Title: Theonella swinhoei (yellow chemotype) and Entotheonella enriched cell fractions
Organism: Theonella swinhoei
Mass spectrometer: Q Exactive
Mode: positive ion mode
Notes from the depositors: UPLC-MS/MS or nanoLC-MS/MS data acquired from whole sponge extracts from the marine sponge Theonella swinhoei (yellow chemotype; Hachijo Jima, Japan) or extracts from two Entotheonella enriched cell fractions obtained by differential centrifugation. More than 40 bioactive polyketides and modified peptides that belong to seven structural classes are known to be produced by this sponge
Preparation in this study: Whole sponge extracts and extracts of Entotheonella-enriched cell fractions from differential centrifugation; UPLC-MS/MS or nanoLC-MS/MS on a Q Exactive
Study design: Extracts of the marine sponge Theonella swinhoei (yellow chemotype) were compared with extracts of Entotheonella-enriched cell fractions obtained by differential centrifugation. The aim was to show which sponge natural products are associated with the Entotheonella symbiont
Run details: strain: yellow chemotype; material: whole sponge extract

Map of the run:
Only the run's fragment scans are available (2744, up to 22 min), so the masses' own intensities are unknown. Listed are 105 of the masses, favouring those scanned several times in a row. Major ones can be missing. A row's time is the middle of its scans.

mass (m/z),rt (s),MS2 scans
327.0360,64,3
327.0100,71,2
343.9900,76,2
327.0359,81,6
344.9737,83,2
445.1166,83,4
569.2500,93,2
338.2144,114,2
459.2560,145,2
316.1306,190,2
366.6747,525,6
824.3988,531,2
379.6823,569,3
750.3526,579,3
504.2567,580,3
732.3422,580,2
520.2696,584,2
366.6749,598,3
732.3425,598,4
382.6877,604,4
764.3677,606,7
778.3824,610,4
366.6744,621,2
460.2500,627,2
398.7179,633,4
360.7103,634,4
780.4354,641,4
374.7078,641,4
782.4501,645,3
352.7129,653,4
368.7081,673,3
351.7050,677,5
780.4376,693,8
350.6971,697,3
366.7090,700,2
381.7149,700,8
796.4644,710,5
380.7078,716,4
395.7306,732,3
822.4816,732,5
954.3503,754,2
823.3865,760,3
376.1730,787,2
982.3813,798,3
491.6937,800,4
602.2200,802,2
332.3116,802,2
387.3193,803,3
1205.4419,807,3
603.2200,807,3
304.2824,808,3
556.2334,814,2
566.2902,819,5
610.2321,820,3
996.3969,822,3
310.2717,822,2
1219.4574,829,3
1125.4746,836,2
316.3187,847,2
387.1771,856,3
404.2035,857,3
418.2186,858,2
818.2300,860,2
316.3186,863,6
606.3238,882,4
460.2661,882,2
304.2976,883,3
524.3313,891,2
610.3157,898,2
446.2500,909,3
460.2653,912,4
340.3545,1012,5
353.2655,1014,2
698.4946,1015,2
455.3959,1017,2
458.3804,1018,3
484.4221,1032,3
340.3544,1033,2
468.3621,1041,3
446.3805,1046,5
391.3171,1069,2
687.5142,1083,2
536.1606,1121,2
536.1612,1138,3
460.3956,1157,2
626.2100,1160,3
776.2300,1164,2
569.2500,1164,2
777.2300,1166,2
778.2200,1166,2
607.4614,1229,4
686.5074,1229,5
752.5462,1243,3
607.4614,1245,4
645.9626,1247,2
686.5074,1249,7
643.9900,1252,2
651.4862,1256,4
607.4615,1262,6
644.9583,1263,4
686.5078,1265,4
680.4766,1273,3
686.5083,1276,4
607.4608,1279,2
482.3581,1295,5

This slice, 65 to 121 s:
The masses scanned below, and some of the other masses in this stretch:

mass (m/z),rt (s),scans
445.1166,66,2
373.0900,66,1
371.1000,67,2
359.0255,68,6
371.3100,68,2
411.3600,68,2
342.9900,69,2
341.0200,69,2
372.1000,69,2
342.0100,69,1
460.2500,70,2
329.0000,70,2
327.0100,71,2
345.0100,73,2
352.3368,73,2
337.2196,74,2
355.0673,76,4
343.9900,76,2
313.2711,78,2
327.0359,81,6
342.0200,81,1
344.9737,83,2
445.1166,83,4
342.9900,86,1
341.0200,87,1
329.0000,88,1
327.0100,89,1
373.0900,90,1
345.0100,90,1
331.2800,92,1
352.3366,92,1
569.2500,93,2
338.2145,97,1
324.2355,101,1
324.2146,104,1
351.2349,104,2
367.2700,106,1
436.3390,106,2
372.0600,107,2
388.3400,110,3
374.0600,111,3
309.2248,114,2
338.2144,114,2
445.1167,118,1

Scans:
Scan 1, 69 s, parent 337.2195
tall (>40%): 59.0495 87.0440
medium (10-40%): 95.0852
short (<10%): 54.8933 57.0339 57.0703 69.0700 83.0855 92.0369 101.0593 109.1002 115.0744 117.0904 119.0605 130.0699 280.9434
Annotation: Likely formula C16H32O7 ([M+H]+, ion C16H33O7+).
Assigned peaks: 57.0339: C3H5O+; 57.0703: C4H9+; 59.0495: C3H7O+; 69.0700: C5H9+; 83.0855: C6H11+; 87.0440: C4H7O2+; 95.0852: C7H11+; 101.0593: C5H9O2+; 109.1002: C8H13+; 115.0744: C6H11O2+; 117.0904: C6H13O2+

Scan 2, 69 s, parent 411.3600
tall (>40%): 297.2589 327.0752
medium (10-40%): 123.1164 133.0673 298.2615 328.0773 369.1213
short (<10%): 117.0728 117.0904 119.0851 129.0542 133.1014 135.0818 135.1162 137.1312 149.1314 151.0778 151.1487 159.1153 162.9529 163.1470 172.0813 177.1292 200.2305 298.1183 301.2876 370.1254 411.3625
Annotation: Small ions: 149.1314 C11H17+, 137.1312 C10H17+, 135.1162 C10H15+, 129.0542 C6H9O3+, 123.1164 C9H15+, 119.0851 C9H11+, 117.0904 C6H13O2+.

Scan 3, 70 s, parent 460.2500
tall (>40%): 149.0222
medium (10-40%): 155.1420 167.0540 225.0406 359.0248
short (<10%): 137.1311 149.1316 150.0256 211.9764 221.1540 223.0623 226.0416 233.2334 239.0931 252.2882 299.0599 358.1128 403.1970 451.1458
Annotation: Reads as siloxane background ion.

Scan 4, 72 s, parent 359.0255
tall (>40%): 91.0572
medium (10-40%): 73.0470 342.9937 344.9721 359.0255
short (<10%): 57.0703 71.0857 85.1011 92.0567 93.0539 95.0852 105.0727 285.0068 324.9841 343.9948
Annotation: Formula candidates: C10H15O12S+ 0.14. Small ions: 93.0539 C3H9O3+, 71.0857 C5H11+.

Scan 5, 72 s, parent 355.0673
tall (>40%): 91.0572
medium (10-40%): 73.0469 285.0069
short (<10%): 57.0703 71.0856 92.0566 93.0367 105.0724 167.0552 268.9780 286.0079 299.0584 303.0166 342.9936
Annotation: Reads as siloxane background ion.

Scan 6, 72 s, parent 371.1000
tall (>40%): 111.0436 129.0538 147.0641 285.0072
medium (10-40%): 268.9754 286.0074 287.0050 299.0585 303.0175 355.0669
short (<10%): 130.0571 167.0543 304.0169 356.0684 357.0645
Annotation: Reads as siloxane background ion.

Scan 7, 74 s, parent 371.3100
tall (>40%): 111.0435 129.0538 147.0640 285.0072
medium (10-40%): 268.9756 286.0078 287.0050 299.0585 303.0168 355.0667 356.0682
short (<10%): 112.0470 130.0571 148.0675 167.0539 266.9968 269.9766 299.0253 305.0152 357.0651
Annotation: Reads as siloxane background ion.

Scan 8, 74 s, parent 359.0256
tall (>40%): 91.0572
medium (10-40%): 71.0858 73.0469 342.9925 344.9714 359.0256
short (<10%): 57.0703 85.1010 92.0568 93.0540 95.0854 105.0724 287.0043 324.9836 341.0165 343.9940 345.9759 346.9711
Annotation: Formula candidates: C10H15O12S+ 0.11. Small ions: 95.0854 C7H11+, 93.0540 C3H9O3+, 71.0858 C5H11+.

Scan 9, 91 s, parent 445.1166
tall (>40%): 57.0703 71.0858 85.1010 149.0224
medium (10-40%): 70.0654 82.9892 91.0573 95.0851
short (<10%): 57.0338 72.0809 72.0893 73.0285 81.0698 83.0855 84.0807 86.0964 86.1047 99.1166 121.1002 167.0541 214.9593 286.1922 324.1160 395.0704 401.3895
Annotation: Small ions: 95.0851 C7H11+, 85.1010 C6H13+, 83.0855 C6H11+, 73.0285 C3H5O2+, 72.0809 C4H10N+, 71.0858 C5H11+, 70.0654 C4H8N+.

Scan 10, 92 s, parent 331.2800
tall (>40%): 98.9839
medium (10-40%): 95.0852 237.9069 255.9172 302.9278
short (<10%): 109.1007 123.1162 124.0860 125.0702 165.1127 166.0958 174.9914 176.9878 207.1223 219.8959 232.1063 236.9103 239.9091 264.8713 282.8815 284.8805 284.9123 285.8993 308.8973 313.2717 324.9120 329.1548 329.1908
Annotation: Small ions: 124.0860 C6H10N3+, 109.1007 C8H13+, 95.0852 C7H11+.

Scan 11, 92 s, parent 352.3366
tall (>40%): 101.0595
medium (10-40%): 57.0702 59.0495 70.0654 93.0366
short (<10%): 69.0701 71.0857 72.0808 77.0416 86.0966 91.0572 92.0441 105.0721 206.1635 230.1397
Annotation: Small ions: 101.0595 C5H9O2+, 86.0966 C5H12N+, 72.0808 C4H10N+, 71.0857 C5H11+, 70.0654 C4H8N+, 69.0701 C5H9+, 59.0495 C3H7O+, 57.0702 C4H9+.

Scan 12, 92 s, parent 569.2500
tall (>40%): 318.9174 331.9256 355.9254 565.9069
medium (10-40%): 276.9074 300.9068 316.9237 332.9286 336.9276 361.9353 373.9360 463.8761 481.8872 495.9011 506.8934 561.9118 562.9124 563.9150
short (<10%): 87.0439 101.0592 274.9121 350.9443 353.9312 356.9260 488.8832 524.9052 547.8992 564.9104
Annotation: Small ions: 101.0592 C5H9O2+, 87.0439 C4H7O2+.

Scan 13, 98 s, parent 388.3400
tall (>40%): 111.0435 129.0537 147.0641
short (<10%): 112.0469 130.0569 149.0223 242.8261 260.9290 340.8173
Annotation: [M+NH4]+ of C22H42O4, probably Di(2-ethylhexyl) adipate, CCCCC(CC)COC(=O)CCCCC(=O)OCC(CC)CCCC. Likely class: Fatty Acyls.
Assigned peaks: 111.0435: C6H7O2+; 129.0537: C6H9O3+; 147.0641: C6H11O4+
Ranked candidates for C22H42O4 [M+NH4]+: Di(2-ethylhexyl) adipate, CCCCC(CC)COC(=O)CCCCC(=O)OCC(CC)CCCC, p=0.90; other, p=0.10

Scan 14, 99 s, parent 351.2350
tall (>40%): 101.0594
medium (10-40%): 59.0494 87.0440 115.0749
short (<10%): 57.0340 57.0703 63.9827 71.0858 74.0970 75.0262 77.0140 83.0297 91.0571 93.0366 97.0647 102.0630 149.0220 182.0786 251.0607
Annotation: Likely formula C17H34O7 ([M+H]+, ion C17H35O7+).
Assigned peaks: 59.0494: C3H7O+; 71.0858: C5H11+; 87.0440: C4H7O2+; 101.0594: C5H9O2+; 115.0749: C6H11O2+

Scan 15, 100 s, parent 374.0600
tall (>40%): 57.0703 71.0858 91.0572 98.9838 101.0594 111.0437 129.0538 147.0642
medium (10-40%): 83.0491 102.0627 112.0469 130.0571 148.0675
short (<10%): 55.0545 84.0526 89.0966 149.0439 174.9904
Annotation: Small ions: 129.0538 C6H9O3+, 111.0437 C6H7O2+, 101.0594 C5H9O2+, 83.0491 C5H7O+, 71.0858 C5H11+, 55.0545 C4H7+.

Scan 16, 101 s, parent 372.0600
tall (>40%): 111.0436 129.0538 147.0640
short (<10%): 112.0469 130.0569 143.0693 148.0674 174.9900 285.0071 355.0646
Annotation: Small ions: 129.0538 C6H9O3+, 111.0436 C6H7O2+.

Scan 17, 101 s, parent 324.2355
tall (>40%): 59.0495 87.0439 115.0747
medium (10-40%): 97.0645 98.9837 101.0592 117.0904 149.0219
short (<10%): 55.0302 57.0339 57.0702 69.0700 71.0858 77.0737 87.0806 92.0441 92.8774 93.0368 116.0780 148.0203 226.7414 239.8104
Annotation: Likely formula C15H30O6 ([M+NH4]+, ion C15H34NO6+).
Assigned peaks: 57.0339: C3H5O+; 57.0702: C4H9+; 59.0495: C3H7O+; 69.0700: C5H9+; 71.0858: C5H11+; 87.0439: C4H7O2+; 87.0806: C5H11O+; 97.0645: C6H9O+; 101.0592: C5H9O2+; 115.0747: C6H11O2+; 117.0904: C6H13O2+

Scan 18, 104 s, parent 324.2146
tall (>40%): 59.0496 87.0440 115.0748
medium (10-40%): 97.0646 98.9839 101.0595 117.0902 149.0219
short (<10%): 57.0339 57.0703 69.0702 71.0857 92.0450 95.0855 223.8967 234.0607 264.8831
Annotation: The ion is C18H30NO4+.
Assigned peaks: 57.0339: C3H5O+; 57.0703: C4H9+; 59.0496: C3H7O+; 69.0702: C5H9+; 71.0857: C5H11+; 87.0440: C4H7O2+; 97.0646: C6H9O+; 101.0595: C5H9O2+; 115.0748: C6H11O2+; 117.0902: C6H13O2+; 149.0219: C8H5O3+

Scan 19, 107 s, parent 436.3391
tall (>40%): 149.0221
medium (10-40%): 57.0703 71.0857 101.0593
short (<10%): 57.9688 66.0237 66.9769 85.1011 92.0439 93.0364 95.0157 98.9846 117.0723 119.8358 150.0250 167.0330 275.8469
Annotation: Likely formula C26H42O4 ([M+NH4]+, ion C26H46NO4+).
Assigned peaks: 57.0703: C4H9+; 71.0857: C5H11+; 85.1011: C6H13+; 101.0593: C5H9O2+; 149.0221: C8H5O3+; 167.0330: C8H7O4+
Ranked candidates for C26H42O4 [M+NH4]+: Dinonyl phthalate, CCCCCCCCCOC(=O)c1ccccc1C(=O)OCCCCCCCCC, p=0.11; Octyl decyl phthalate, CCCCCCCCCCOC(=O)c1ccccc1C(=O)OCCCCCCCC, p=0.05; 1-O-heptyl 2-O-undecyl benzene-1,2-dicarboxylate, CCCCCCCCCCCOC(=O)c1ccccc1C(=O)OCCCCCCC, p=0.04; bis(2-ethylheptyl) benzene-1,2-dicarboxylate, CCCCCC(CC)COC(=O)c1ccccc1C(=O)OCC(CC)CCCCC, p=0.03; other, p=0.77

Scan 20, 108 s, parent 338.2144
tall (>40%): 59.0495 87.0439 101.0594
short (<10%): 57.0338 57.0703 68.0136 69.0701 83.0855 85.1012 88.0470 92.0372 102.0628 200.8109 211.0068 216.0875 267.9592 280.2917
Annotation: Tentative composition C15H32NO7+.
Assigned peaks: 57.0703: C4H9+; 59.0495: C3H7O+; 87.0439: C4H7O2+; 101.0594: C5H9O2+
Ranked candidates for C15H28O7 [M+NH4]+: 2-[2-[2-(2-acetyloxypropoxy)propoxy]propoxy]ethyl acetate, CC(=O)OCCOCC(C)OCC(C)OCC(C)OC(C)=O, p=0.15; other, p=0.85

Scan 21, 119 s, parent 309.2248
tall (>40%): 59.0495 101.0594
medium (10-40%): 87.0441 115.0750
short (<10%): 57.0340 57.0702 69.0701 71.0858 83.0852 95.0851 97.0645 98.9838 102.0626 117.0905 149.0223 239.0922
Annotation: Likely formula C15H32O6 ([M+H]+, ion C15H33O6+). Likely class: Organooxygen compounds.
Assigned peaks: 57.0340: C3H5O+; 59.0495: C3H7O+; 87.0441: C4H7O2+; 101.0594: C5H9O2+; 115.0750: C6H11O2+; 117.0905: C6H13O2+ loss of C9H20O4
Ranked candidates for C15H32O6 [M+H]+: PPG (5), CC(O)COC(C)COC(C)COC(C)COC(C)CO, p=0.08; CC(O)COC(C)COCC(C)OCC(C)OCC(C)O, p=0.04; other, p=0.88

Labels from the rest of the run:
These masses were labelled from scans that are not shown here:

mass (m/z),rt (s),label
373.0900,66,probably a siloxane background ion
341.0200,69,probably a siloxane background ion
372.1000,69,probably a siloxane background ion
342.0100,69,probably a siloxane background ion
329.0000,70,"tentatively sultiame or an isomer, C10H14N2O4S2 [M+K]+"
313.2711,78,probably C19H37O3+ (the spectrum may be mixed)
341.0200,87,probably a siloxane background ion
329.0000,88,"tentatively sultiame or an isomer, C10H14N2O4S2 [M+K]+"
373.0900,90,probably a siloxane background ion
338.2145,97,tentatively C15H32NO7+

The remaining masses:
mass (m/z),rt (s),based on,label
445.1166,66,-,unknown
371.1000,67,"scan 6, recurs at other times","probably a siloxane background ion (perhaps background, or a peak's tail)"
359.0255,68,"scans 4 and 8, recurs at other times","unknown (perhaps background, or a peak's tail)"
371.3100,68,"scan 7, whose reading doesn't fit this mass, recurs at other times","unknown (perhaps background, or a peak's tail)"
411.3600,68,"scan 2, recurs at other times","unknown (perhaps background, or a peak's tail)"
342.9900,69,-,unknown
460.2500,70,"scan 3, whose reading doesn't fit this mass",unknown
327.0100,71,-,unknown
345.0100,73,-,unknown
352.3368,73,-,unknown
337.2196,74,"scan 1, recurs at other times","probably C16H32O7 [M+H]+ (perhaps background, or a peak's tail)"
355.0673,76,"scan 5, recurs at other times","probably a siloxane background ion (perhaps background, or a peak's tail)"
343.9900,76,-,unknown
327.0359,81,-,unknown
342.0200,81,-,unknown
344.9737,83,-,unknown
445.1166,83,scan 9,unknown
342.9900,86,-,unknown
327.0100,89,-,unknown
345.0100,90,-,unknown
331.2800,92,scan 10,unknown
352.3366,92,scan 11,unknown
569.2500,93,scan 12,unknown
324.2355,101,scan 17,probably C15H30O6 [M+NH4]+
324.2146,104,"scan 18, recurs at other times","C18H30NO4+ (perhaps background, or a peak's tail)"
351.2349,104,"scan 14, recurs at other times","probably C17H34O7 [M+H]+ (perhaps background, or a peak's tail)"
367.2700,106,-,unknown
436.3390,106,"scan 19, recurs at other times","probably C26H42O4 [M+NH4]+ (perhaps background, or a peak's tail)"
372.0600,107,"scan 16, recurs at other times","unknown (perhaps background, or a peak's tail)"
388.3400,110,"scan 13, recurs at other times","likely Di(2-ethylhexyl) adipate, C22H42O4 [M+NH4]+, usually a lab contaminant (perhaps background, or a peak's tail)"
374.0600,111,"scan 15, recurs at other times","unknown (perhaps background, or a peak's tail)"
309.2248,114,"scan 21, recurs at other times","probably C15H32O6 [M+H]+ (perhaps background, or a peak's tail)"
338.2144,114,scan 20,tentatively C15H32NO7+
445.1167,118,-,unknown